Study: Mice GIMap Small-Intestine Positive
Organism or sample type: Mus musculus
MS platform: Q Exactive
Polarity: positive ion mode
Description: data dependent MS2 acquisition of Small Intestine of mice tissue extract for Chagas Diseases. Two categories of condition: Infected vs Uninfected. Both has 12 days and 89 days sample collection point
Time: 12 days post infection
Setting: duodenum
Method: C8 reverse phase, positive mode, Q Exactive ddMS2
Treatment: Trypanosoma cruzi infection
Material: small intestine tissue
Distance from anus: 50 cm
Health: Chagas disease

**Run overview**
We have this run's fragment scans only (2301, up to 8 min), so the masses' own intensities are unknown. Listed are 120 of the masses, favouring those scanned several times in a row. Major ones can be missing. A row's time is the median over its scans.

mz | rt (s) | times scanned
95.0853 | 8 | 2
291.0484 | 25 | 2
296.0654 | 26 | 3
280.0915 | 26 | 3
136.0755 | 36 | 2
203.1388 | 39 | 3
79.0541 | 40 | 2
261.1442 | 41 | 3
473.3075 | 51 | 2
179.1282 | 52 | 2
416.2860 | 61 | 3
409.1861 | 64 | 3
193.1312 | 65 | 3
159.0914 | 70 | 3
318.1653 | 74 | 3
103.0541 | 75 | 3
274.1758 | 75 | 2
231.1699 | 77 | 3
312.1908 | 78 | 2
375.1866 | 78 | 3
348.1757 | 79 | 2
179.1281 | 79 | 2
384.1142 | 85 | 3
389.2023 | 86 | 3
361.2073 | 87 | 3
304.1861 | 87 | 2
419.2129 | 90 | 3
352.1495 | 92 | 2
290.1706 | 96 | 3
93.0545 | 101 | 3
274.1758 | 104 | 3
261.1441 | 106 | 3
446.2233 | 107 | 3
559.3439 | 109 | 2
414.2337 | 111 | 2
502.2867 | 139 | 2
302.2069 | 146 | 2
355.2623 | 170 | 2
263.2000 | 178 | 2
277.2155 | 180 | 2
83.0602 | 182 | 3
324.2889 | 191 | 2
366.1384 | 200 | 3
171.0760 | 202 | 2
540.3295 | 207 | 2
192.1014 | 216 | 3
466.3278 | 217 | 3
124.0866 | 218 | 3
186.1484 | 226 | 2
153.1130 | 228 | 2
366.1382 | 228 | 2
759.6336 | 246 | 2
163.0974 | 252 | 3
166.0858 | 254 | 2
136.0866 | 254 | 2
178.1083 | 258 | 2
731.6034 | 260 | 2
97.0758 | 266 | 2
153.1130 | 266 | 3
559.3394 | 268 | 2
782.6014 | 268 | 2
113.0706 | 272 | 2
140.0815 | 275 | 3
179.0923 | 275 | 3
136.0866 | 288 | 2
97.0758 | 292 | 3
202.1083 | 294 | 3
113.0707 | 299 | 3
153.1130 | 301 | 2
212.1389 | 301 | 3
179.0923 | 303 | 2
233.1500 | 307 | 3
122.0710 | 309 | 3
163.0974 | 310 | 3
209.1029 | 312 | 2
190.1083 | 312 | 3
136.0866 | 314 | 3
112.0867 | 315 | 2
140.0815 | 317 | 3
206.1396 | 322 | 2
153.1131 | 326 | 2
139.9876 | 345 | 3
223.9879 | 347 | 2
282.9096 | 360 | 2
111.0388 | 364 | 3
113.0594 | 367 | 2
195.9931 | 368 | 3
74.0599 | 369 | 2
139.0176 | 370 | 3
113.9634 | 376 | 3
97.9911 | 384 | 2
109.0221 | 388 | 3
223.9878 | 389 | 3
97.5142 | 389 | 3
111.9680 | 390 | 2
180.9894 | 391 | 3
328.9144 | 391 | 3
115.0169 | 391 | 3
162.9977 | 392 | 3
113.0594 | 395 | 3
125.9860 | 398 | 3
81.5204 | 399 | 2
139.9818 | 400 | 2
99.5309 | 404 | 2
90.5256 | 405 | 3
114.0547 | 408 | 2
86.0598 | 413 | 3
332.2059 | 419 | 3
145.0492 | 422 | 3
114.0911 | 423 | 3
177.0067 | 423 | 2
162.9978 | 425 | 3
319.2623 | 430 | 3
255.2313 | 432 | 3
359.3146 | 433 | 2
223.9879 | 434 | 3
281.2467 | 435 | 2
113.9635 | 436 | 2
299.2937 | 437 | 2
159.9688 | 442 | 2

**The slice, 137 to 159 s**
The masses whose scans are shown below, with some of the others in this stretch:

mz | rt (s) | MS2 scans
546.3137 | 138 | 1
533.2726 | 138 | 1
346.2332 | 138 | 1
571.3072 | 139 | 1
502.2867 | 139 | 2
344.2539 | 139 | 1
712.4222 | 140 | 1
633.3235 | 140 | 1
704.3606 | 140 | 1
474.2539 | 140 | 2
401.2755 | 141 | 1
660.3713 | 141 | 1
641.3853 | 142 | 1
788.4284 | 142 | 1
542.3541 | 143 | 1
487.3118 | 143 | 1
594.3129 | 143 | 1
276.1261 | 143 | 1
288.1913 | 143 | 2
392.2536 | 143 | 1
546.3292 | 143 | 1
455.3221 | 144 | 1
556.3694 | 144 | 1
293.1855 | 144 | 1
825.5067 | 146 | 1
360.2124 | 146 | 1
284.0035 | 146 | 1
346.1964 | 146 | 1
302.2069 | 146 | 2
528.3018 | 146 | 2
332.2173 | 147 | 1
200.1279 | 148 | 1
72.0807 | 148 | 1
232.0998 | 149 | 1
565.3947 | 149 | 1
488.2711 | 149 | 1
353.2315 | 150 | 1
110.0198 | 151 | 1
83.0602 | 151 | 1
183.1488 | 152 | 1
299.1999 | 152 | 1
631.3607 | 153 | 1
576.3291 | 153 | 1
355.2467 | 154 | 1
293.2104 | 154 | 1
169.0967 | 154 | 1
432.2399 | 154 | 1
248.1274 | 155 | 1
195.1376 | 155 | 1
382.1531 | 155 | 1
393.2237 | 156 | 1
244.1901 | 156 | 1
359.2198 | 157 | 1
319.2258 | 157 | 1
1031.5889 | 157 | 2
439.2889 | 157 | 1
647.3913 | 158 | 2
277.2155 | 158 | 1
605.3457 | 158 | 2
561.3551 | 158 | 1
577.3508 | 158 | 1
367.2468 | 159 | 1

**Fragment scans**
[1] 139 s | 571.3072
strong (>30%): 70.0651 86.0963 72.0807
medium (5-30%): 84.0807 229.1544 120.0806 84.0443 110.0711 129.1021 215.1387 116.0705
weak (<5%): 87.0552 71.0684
Tentative composition C25H43N6O9+. This spectrum alone may not be enough to confirm it. Estimated probability 0.65.
Peak assignments:
- 70.0651 = C4H8N+
- 72.0807 = C4H10N+
- 84.0443 = C4H6NO+
- 84.0807 = C5H10N+
- 86.0963 = C5H12N+
- 87.0552 = C3H7N2O+
- 110.0711 = C5H8N3+
- 116.0705 = C5H10NO2+
- 120.0806 = C8H10N+
- 129.1021 = C6H13N2O+
- 215.1387 = C10H19N2O3+
- 229.1544 = C11H21N2O3+

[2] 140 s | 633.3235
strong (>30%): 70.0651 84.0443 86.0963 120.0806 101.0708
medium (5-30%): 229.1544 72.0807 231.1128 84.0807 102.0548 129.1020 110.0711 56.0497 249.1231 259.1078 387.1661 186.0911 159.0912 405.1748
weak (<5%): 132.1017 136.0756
Ion C30H45N6O9+, likely [M+H]+ of C30H44N6O9; structure open. Estimated probability 0.99. Likely class: Polypeptides.
Peak assignments:
- 56.0497 = C3H6N+
- 70.0651 = C4H8N+
- 72.0807 = C4H10N+
- 84.0443 = C4H6NO+
- 84.0807 = C5H10N+
- 86.0963 = C5H12N+
- 101.0708 = C4H9N2O+
- 102.0548 = C4H8NO2+
- 110.0711 = C5H8N3+
- 120.0806 = C8H10N+
- 129.1020 = C6H13N2O+
- 132.1017 = C6H14NO2+
- 136.0756 = C8H10NO+
- 159.0912 = C10H11N2+
- 186.0911 = C12H12NO+
- 229.1544 = C11H21N2O3+
- 231.1128 = C13H15N2O2+
- 249.1231 = C13H17N2O3+
- 259.1078 = C14H15N2O3+
- 387.1661 = C19H23N4O5+
- 405.1748 = C19H25N4O6+

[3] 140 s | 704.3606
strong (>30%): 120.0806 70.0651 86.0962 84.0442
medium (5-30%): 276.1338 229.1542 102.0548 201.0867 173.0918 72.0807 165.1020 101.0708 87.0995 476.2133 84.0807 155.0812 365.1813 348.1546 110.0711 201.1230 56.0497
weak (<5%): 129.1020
Ion C33H50N7O10+, likely [M+H]+ of C33H49N7O10; structure open. Estimated probability 0.97. Likely class: Polypeptides.
Peak assignments:
- 56.0497 = C3H6N+
- 70.0651 = C4H8N+
- 72.0807 = C4H10N+
- 84.0442 = C4H6NO+
- 84.0807 = C5H10N+
- 86.0962 = C5H12N+
- 101.0708 = C4H9N2O+
- 102.0548 = C4H8NO2+
- 110.0711 = C5H8N3+
- 120.0806 = C8H10N+
- 129.1020 = C6H13N2O+
- 155.0812 = C7H11N2O2+
- 165.1020 = C9H13N2O+
- 173.0918 = C7H13N2O3+
- 201.0867 = C8H13N2O4+
- 201.1230 = C9H17N2O3+
- 229.1542 = C11H21N2O3+
- 276.1338 = C14H18N3O3+
- 348.1546 = C17H22N3O5+
- 476.2133 = C22H30N5O7+

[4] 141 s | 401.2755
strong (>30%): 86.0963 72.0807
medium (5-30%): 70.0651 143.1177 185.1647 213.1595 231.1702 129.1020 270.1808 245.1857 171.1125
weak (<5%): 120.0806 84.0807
Ion C19H37N4O5+, likely [M+H]+ of C19H36N4O5; structure open. Estimated probability 1.00. Likely class: Polypeptides.
Peak assignments:
- 70.0651 = C4H8N+
- 72.0807 = C4H10N+
- 84.0807 = C5H10N+
- 86.0963 = C5H12N+
- 120.0806 = C8H10N+
- 129.1020 = C6H13N2O+
- 143.1177 = C7H15N2O+
- 171.1125 = C8H15N2O2+
- 185.1647 = C10H21N2O+
- 213.1595 = C11H21N2O2+ (loss of C8H16N2O3)
- 231.1702 = C11H23N2O3+ (loss of C8H14N2O2)
- 245.1857 = C12H25N2O3+ (loss of C7H12N2O2)
- 270.1808 = C13H24N3O3+ (loss of C6H13NO2)

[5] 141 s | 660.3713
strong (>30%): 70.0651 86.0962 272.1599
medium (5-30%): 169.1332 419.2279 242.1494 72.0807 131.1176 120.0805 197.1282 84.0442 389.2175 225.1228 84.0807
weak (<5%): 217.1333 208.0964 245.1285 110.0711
Ion C32H50N7O8+, likely [M+H]+ of C32H49N7O8; structure open. Estimated probability 0.91. Likely class: Polypeptides.
Ranked candidates for C32H49N7O8 [M+H]+:
- CC(C)CC(N)C(=O)NC(CCC(N)=O)C(=O)NC(Cc1ccccc1)C(=O)N1CCCC1C(=O)NC(C(=O)NCC(=O)O)C(C)C (in silico): 0.15
- none of these: 0.85
Peak assignments:
- 70.0651 = C4H8N+
- 72.0807 = C4H10N+
- 84.0442 = C4H6NO+
- 84.0807 = C5H10N+
- 86.0962 = C5H12N+
- 110.0711 = C5H8N3+
- 120.0805 = C8H10N+
- 131.1176 = C6H15N2O+
- 169.1332 = C9H17N2O+
- 197.1282 = C10H17N2O2+
- 208.0964 = C11H14NO3+
- 217.1333 = C13H17N2O+
- 225.1228 = C11H17N2O3+
- 242.1494 = C11H20N3O3+
- 245.1285 = C14H17N2O2+
- 272.1599 = C12H22N3O4+
- 419.2279 = C21H31N4O5+

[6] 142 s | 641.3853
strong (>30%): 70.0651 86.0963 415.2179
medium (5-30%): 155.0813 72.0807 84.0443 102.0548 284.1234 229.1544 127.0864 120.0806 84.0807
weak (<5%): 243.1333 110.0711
Ion C30H53N6O9+, likely [M+H]+ of C30H52N6O9; structure open. Estimated probability 0.92.
Peak assignments:
- 70.0651 = C4H8N+
- 72.0807 = C4H10N+
- 84.0443 = C4H6NO+
- 84.0807 = C5H10N+
- 86.0963 = C5H12N+
- 102.0548 = C4H8NO2+
- 110.0711 = C5H8N3+
- 120.0806 = C8H10N+
- 127.0864 = C6H11N2O+
- 155.0813 = C7H11N2O2+
- 229.1544 = C11H21N2O3+
- 243.1333 = C11H19N2O4+
- 284.1234 = C12H18N3O5+
- 415.2179 = C18H31N4O7+

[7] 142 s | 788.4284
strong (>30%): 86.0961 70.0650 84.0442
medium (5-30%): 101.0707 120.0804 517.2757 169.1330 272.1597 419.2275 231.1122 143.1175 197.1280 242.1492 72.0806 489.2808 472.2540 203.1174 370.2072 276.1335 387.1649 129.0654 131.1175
Ion C37H58N9O10+, likely [M+H]+ of C37H57N9O10; structure open. Estimated probability 0.80. Likely class: Polypeptides.
Peak assignments:
- 70.0650 = C4H8N+
- 72.0806 = C4H10N+
- 84.0442 = C4H6NO+
- 86.0961 = C5H12N+
- 101.0707 = C4H9N2O+
- 120.0804 = C8H10N+
- 129.0654 = C5H9N2O2+
- 131.1175 = C6H15N2O+
- 143.1175 = C7H15N2O+
- 169.1330 = C9H17N2O+
- 197.1280 = C10H17N2O2+
- 203.1174 = C12H15N2O+
- 231.1122 = C13H15N2O2+
- 242.1492 = C11H20N3O3+
- 272.1597 = C12H22N3O4+
- 276.1335 = C14H18N3O3+

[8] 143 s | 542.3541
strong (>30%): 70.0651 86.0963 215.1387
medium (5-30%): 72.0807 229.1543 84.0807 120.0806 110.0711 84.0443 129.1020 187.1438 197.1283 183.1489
Ion C26H48N5O7+, likely [M+H]+ of C26H47N5O7; structure open. Estimated probability 0.97. Likely class: Polypeptides.
Peak assignments:
- 70.0651 = C4H8N+
- 72.0807 = C4H10N+
- 84.0443 = C4H6NO+
- 84.0807 = C5H10N+
- 86.0963 = C5H12N+
- 110.0711 = C5H8N3+
- 120.0806 = C8H10N+
- 129.1020 = C6H13N2O+
- 183.1489 = C10H19N2O+
- 187.1438 = C9H19N2O2+
- 197.1283 = C10H17N2O2+
- 215.1387 = C10H19N2O3+
- 229.1543 = C11H21N2O3+

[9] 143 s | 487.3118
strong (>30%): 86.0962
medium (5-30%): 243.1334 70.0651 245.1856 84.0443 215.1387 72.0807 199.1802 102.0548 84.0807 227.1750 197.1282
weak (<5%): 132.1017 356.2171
Ion C23H43N4O7+, likely [M+H]+ of C23H42N4O7; structure open. Estimated probability 0.95.
Peak assignments:
- 70.0651 = C4H8N+
- 72.0807 = C4H10N+
- 84.0443 = C4H6NO+
- 84.0807 = C5H10N+
- 86.0962 = C5H12N+
- 102.0548 = C4H8NO2+
- 132.1017 = C6H14NO2+
- 197.1282 = C10H17N2O2+
- 199.1802 = C11H23N2O+
- 215.1387 = C10H19N2O3+
- 227.1750 = C12H23N2O2+
- 243.1334 = C11H19N2O4+
- 245.1856 = C12H25N2O3+
- 356.2171 = C17H30N3O5+ (loss of C6H13NO2)

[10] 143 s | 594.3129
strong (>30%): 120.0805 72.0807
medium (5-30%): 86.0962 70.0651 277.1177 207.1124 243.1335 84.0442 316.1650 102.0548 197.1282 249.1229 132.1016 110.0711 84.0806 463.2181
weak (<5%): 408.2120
Ion C28H44N5O9+, likely [M+H]+ of C28H43N5O9; structure open. Estimated probability 0.97. Likely class: Carboxylic acids and derivatives.
Peak assignments:
- 70.0651 = C4H8N+
- 72.0807 = C4H10N+
- 84.0442 = C4H6NO+
- 84.0806 = C5H10N+
- 86.0962 = C5H12N+
- 102.0548 = C4H8NO2+
- 110.0711 = C5H8N3+
- 120.0805 = C8H10N+
- 132.1016 = C6H14NO2+
- 197.1282 = C10H17N2O2+
- 207.1124 = C11H15N2O2+
- 243.1335 = C11H19N2O4+
- 249.1229 = C13H17N2O3+
- 277.1177 = C14H17N2O4+
- 316.1650 = C17H22N3O3+
- 408.2120 = C20H30N3O6+ (loss of C8H14N2O3)
- 463.2181 = C22H31N4O7+ (loss of C6H13NO2)

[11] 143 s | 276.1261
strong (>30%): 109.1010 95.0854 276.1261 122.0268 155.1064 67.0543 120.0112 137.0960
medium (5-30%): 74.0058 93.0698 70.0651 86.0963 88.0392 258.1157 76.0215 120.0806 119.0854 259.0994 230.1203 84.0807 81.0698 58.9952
Tentative composition C12H22NO4S+. Estimated probability 0.88. Likely class: Carboxylic acids and derivatives.
Peak assignments:
- 58.9952 = C2H3S+
- 67.0543 = C5H7+
- 70.0651 = C4H8N+
- 74.0058 = C2H4NS+
- 76.0215 = C2H6NS+
- 81.0698 = C6H9+ (loss of C6H13NO4S)
- 84.0807 = C5H10N+ (loss of C7H12O4S)
- 86.0963 = C5H12N+ (loss of C7H10O4S)
- 88.0392 = C3H6NO2+ (loss of C9H16O2S)
- 93.0698 = C7H9+ (loss of C5H13NO4S)
- 95.0854 = C7H11+ (loss of C5H11NO4S)
- 109.1010 = C8H13+ (loss of C4H9NO4S)
- 119.0854 = C9H11+
- 120.0112 = C3H6NO2S+ (loss of C9H16O2)
- 120.0806 = C8H10N+
- 122.0268 = C3H8NO2S+ (loss of C9H14O2)
- 137.0960 = C9H13O+ (loss of C3H9NO3S)
- 155.1064 = C9H15O2+ (loss of C3H7NO2S)
- 230.1203 = C11H20NO2S+ (loss of CH2O2)
- 258.1157 = C12H20NO3S+ (loss of H2O)
- 259.0994 = C12H19O4S+ (loss of NH3)
- 276.1261 = C12H22NO4S+ (precursor)

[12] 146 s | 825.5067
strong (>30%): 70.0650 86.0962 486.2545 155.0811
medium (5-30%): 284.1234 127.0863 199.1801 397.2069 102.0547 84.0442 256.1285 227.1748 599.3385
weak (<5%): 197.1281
Tentative composition C39H69N8O11+. Estimated probability 0.77.
Peak assignments:
- 70.0650 = C4H8N+
- 84.0442 = C4H6NO+
- 86.0962 = C5H12N+
- 102.0547 = C4H8NO2+
- 127.0863 = C6H11N2O+
- 155.0811 = C7H11N2O2+
- 197.1281 = C10H17N2O2+
- 199.1801 = C11H23N2O+
- 227.1748 = C12H23N2O2+
- 256.1285 = C11H18N3O4+
- 284.1234 = C12H18N3O5+
- 486.2545 = C21H36N5O8+
- 599.3385 = C27H47N6O9+

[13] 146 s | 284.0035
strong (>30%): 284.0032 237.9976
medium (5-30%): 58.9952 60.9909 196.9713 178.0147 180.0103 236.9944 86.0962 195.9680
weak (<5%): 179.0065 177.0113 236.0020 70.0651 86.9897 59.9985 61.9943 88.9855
Neutral losses: CH2O2 to 237.9976.

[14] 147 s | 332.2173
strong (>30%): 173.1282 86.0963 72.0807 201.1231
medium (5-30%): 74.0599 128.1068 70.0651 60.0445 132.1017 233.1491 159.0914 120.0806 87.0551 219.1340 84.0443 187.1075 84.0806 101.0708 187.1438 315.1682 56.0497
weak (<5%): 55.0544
Ion C15H30N3O5+, likely [M+H]+ of C15H29N3O5; structure open. Estimated probability 0.96.
Ranked candidates for C15H29N3O5 [M+H]+:
- Thr-Val-Leu, CC(C)CC(NC(=O)C(NC(=O)C(N)C(C)O)C(C)C)C(=O)O: 0.20
- Thr-Val-Ile, CCC(C)C(NC(=O)C(NC(=O)C(N)C(C)O)C(C)C)C(=O)O: 0.14
- none of these: 0.66
Peak assignments:
- 55.0544 = C4H7+
- 56.0497 = C3H6N+
- 60.0445 = C2H6NO+
- 70.0651 = C4H8N+
- 72.0807 = C4H10N+
- 74.0599 = C3H8NO+
- 84.0443 = C4H6NO+
- 84.0806 = C5H10N+
- 86.0963 = C5H12N+
- 87.0551 = C3H7N2O+
- 101.0708 = C4H9N2O+
- 120.0806 = C8H10N+
- 128.1068 = C7H14NO+
- 132.1017 = C6H14NO2+
- 159.0914 = C10H11N2+
- 173.1282 = C8H17N2O2+ (loss of C7H13NO3)
- 187.1075 = C8H15N2O3+ (loss of C7H15NO2)
- 187.1438 = C9H19N2O2+ (loss of C6H11NO3)
- 201.1231 = C9H17N2O3+ (loss of C6H13NO2)
- 219.1340 = C9H19N2O4+ (loss of C6H11NO)
- 233.1491 = C10H21N2O4+ (loss of C5H9NO)

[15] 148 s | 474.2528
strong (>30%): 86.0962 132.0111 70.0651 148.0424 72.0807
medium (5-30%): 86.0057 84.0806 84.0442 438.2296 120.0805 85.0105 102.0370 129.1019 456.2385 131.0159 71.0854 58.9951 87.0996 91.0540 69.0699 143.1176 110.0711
Ion C23H40NO7S+, likely [M+H]+ of C23H39NO7S; structure open. Estimated probability 0.70.
Peak assignments:
- 58.9951 = C2H3S+
- 69.0699 = C5H9+
- 70.0651 = C4H8N+
- 71.0854 = C5H11+
- 72.0807 = C4H10N+
- 84.0442 = C4H6NO+
- 84.0806 = C5H10N+
- 85.0105 = C4H5S+
- 86.0057 = C3H4NS+
- 86.0962 = C5H12N+
- 91.0540 = C7H7+
- 102.0370 = C4H8NS+
- 120.0805 = C8H10N+
- 131.0159 = C5H7O2S+
- 132.0111 = C4H6NO2S+
- 148.0424 = C5H10NO2S+
- 438.2296 = C23H36NO5S+ (loss of 2 H2O)

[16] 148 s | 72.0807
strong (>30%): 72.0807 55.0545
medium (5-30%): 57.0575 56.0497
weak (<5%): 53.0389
Composition C4H10N+; not identified further. Estimated probability 1.00.
Peak assignments:
- 55.0545 = C4H7+ (loss of NH3)
- 56.0497 = C3H6N+ (loss of CH4)
- 72.0807 = C4H10N+ (precursor)

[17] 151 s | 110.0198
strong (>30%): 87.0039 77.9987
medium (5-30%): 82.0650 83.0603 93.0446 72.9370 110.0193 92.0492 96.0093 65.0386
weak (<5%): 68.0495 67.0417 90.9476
Small ions: 65.0386 C5H5+.

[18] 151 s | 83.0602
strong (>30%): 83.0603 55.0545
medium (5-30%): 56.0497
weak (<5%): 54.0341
Ion C4H7N2+, likely [M+H]+ of C4H6N2; structure open.

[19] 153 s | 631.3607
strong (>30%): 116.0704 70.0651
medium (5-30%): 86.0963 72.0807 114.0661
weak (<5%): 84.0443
Small ions: 116.0704 C5H10NO2+, 114.0661 C4H8N3O+, 86.0963 C5H12N+, 72.0807 C4H10N+, 70.0651 C4H8N+. Possible markers: 86.0963 (leucine or isoleucine immonium), 70.0651 (proline immonium).

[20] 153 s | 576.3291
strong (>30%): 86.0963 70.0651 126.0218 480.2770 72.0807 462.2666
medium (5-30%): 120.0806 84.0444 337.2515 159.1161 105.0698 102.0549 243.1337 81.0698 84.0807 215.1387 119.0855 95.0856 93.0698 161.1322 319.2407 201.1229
A weak lead: LPC 20:4;O2, C28H50NO9P, [M+H]+. This scan alone may not settle the call. Estimated probability 0.52.
Peak assignments:
- 70.0651 = C4H8N+
- 72.0807 = C4H10N+
- 81.0698 = C6H9+
- 84.0444 = C4H6NO+
- 84.0807 = C5H10N+
- 86.0963 = C5H12N+
- 93.0698 = C7H9+
- 95.0856 = C7H11+
- 102.0549 = C4H8NO2+
- 105.0698 = C8H9+
- 119.0855 = C9H11+
- 120.0806 = C8H10N+
- 159.1161 = C12H15+
- 161.1322 = C12H17+

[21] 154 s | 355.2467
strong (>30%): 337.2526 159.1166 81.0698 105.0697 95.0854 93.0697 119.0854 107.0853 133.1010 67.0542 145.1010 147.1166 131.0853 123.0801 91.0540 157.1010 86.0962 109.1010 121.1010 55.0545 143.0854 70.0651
Small ions: 159.1166 C12H15+, 157.1010 C12H13+, 147.1166 C11H15+, 145.1010 C11H13+, 143.0854 C11H11+, 133.1010 C10H13+, 131.0853 C10H11+, 123.0801 C8H11O+, 121.1010 C9H13+, 119.0854 C9H11+, 109.1010 C8H13+, 107.0853 C8H11+, 105.0697 C8H9+, 95.0854 C7H11+, 93.0697 C7H9+, 91.0540 C7H7+, 86.0962 C5H12N+, 81.0698 C6H9+, 70.0651 C4H8N+, 67.0542 C5H7+, 55.0545 C4H7+. Possible markers: 91.0540 (benzyl or tropylium), 86.0962 (leucine or isoleucine immonium), 70.0651 (proline immonium).

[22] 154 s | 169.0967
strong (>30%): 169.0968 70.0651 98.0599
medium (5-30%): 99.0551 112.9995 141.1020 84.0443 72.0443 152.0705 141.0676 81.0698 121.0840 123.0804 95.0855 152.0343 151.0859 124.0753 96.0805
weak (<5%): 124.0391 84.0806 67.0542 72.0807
Tentatively Cyclo(-Ala-Pro), CC1N=C(O)C2CCCN2C1=O (C8H12N2O2, [M+H]+). Estimated probability 0.63.
Ranked candidates for C8H12N2O2 [M+H]+:
- Cyclo(-Ala-Pro), CC1N=C(O)C2CCCN2C1=O: 0.63
- 3-methyl-6-prop-2-enylpiperazine-2,5-dione, C=CCC1NC(=O)C(C)NC1=O: 0.03
- none of these: 0.34
Peak assignments:
- 67.0542 = C5H7+ (loss of C3H6N2O2)
- 70.0651 = C4H8N+ (loss of C4H5NO2)
- 72.0443 = C3H6NO+ (loss of C5H7NO)
- 72.0807 = C4H10N+ (loss of C4H3NO2)
- 81.0698 = C6H9+ (loss of C2H4N2O2)
- 84.0443 = C4H6NO+ (loss of C4H7NO)
- 84.0806 = C5H10N+ (loss of C3H3NO2)
- 95.0855 = C7H11+ (loss of CH2N2O2)
- 96.0805 = C6H10N+ (loss of C2H3NO2)
- 98.0599 = C5H8NO+ (loss of C3H5NO)
- 99.0551 = C4H7N2O+ (loss of C4H6O)
- 124.0391 = C6H6NO2+ (loss of C2H7N)
- 124.0753 = C7H10NO+ (loss of CH3NO)
- 141.1020 = C7H13N2O+ (loss of CO)
- 151.0859 = C8H11N2O+ (loss of H2O)
- 152.0705 = C8H10NO2+ (loss of NH3)
- 169.0968 = C8H13N2O2+ (precursor)

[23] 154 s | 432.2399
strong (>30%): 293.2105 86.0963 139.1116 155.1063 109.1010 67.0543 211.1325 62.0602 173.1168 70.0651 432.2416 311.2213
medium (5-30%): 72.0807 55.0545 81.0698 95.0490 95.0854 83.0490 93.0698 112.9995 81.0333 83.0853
Tentative composition C21H38NO6S+. Another ion of the same compound would help confirm this. Estimated probability 0.71.
Peak assignments:
- 55.0545 = C4H7+
- 62.0602 = C2H8NO+
- 67.0543 = C5H7+
- 70.0651 = C4H8N+
- 72.0807 = C4H10N+
- 81.0333 = C5H5O+
- 81.0698 = C6H9+
- 83.0490 = C5H7O+
- 83.0853 = C6H11+
- 86.0963 = C5H12N+
- 93.0698 = C7H9+
- 95.0490 = C6H7O+
- 95.0854 = C7H11+
- 109.1010 = C8H13+
- 139.1116 = C9H15O+
- 155.1063 = C9H15O2+
- 173.1168 = C9H17O3+
- 211.1325 = C12H19O3+
- 293.2105 = C18H29O3+ (loss of C3H9NO3S)
- 311.2213 = C18H31O4+ (loss of C3H7NO2S)
- 432.2416 = C21H38NO6S+ (precursor)

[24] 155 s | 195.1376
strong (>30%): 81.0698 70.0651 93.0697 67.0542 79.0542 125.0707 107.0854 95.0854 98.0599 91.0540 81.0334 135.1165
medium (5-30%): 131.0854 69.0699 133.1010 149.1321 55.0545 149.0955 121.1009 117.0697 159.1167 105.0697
Neutral losses: 2 H2O to 159.1167, CH2O2 to 149.1321, C2H6O to 149.0955, C2H4O2 to 135.1165. Small ions: 149.1321 C11H17+, 149.0955 C10H13O+, 135.1165 C10H15+, 133.1010 C10H13+, 125.0707 C6H9N2O+, 121.1009 C9H13+, 107.0854 C8H11+, 105.0697 C8H9+, 95.0854 C7H11+, 93.0697 C7H9+, 91.0540 C7H7+, 81.0698 C6H9+, 81.0334 C5H5O+, 79.0542 C6H7+, 69.0699 C5H9+, 67.0542 C5H7+, 55.0545 C4H7+. Possible markers: 91.0540 (benzyl or tropylium).

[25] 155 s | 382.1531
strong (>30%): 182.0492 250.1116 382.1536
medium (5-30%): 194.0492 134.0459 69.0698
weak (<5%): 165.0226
Likely CSc1nc(NCC=C(C)C)c2ncn(C3OC(CO)C(O)C3O)c2n1 (C16H23N5O4S, [M+H]+). Estimated probability 0.78. Likely class: Purine nucleosides.
Ranked candidates for C16H23N5O4S [M+H]+:
- CSc1nc(NCC=C(C)C)c2ncn(C3OC(CO)C(O)C3O)c2n1: 0.78
- none of these: 0.22
Peak assignments:
- 69.0698 = C5H9+ (piece *CC=C(C)C)
- 134.0459 = C5H4N5+
- 165.0226 = C6H5N4S+
- 182.0492 = C6H8N5S+
- 194.0492 = C7H8N5S+ (loss of C9H16O4)
- 250.1116 = C11H16N5S+ (piece *n1cnc2c(NCC=C(C)C)nc(SC)nc21)
- 382.1536 = C16H24N5O4S+ (precursor)

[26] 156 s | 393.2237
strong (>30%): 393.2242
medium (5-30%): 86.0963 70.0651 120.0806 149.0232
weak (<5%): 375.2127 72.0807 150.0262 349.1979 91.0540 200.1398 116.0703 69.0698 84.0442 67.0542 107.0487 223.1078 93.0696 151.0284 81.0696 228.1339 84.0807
Neutral losses: H2O to 375.2127. Small ions: 120.0806 C8H10N+, 116.0703 C5H10NO2+, 107.0487 C7H7O+, 93.0696 C7H9+, 91.0540 C7H7+, 86.0963 C5H12N+, 84.0807 C5H10N+, 84.0442 C4H6NO+, 81.0696 C6H9+, 72.0807 C4H10N+, 70.0651 C4H8N+, 69.0698 C5H9+, 67.0542 C5H7+. Possible markers: 120.0806 (phenylalanine immonium), 86.0963 (leucine or isoleucine immonium), 70.0651 (proline immonium). Candidate ion formulas, none certain: C17H33N2O8+, score 0.09.

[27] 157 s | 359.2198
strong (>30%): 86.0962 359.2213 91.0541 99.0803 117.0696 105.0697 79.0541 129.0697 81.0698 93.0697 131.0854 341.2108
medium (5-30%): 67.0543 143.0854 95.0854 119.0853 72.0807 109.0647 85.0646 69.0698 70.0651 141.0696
Small ions: 143.0854 C11H11+, 141.0696 C11H9+, 131.0854 C10H11+, 129.0697 C10H9+, 119.0853 C9H11+, 117.0696 C9H9+, 109.0647 C7H9O+, 105.0697 C8H9+, 99.0803 C6H11O+, 95.0854 C7H11+, 93.0697 C7H9+, 91.0541 C7H7+, 86.0962 C5H12N+, 85.0646 C5H9O+, 81.0698 C6H9+, 79.0541 C6H7+, 72.0807 C4H10N+, 70.0651 C4H8N+, 69.0698 C5H9+, 67.0543 C5H7+. Possible markers: 91.0541 (benzyl or tropylium), 86.0962 (leucine or isoleucine immonium), 70.0651 (proline immonium). Candidate ion formulas, none certain: C17H32ClN4O2+, score 0.24.

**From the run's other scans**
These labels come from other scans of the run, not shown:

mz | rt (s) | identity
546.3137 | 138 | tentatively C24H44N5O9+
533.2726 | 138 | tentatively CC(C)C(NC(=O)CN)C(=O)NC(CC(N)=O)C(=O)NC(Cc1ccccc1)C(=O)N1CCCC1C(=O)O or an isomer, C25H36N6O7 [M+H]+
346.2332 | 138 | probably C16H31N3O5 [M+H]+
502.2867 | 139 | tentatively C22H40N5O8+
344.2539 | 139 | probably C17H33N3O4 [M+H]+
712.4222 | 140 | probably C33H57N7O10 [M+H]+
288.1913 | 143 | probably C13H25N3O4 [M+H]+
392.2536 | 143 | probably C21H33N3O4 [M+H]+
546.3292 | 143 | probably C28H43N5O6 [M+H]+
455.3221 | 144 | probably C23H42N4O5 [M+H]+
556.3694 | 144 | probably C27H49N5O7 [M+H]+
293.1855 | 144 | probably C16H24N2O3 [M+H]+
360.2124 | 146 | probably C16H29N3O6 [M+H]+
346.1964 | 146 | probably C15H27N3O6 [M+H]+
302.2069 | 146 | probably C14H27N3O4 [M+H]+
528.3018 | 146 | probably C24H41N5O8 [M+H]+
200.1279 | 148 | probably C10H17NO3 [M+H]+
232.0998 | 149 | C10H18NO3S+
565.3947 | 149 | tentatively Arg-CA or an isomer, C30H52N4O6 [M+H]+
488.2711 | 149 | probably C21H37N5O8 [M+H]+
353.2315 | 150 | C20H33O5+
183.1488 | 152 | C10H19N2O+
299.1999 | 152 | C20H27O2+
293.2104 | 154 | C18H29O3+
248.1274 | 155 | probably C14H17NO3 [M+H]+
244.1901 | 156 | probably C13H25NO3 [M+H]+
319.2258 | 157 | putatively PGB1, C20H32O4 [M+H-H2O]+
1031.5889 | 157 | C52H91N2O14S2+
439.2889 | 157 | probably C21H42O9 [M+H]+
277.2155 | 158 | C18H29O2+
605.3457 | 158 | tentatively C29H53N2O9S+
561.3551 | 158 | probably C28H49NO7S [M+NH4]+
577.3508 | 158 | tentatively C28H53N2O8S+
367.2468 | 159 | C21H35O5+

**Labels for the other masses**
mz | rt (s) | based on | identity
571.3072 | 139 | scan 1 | tentatively C25H43N6O9+
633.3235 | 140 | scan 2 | probably C30H44N6O9 [M+H]+
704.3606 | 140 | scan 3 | probably C33H49N7O10 [M+H]+
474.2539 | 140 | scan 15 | probably C23H39NO7S [M+H]+
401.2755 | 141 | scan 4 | probably C19H36N4O5 [M+H]+
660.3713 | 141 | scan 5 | probably C32H49N7O8 [M+H]+
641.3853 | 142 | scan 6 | probably C30H52N6O9 [M+H]+
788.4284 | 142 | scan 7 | probably C37H57N9O10 [M+H]+
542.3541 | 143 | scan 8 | probably C26H47N5O7 [M+H]+
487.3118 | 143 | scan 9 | probably C23H42N4O7 [M+H]+
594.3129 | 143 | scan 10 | probably C28H43N5O9 [M+H]+
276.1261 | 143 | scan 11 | tentatively C12H22NO4S+
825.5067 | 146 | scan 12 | tentatively C39H69N8O11+
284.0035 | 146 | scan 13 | unlabelled
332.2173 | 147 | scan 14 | probably C15H29N3O5 [M+H]+
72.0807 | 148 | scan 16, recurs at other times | C4H10N+ (perhaps background, or a peak's tail)
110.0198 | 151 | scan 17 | unlabelled
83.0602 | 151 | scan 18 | probably C4H6N2 [M+H]+
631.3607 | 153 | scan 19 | unlabelled
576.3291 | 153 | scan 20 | tentatively LPC 20:4;O2, C28H50NO9P [M+H]+
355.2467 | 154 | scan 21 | unlabelled
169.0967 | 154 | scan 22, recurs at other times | tentatively Cyclo(-Ala-Pro), C8H12N2O2 [M+H]+ (perhaps background, or a peak's tail)
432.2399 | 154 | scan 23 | tentatively C21H38NO6S+
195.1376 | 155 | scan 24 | unlabelled
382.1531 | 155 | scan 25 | likely CSc1nc(NCC=C(C)C)c2ncn(C3OC(CO)C(O)C3O)c2n1, C16H23N5O4S [M+H]+
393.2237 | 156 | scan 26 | unlabelled
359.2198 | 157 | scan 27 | unlabelled
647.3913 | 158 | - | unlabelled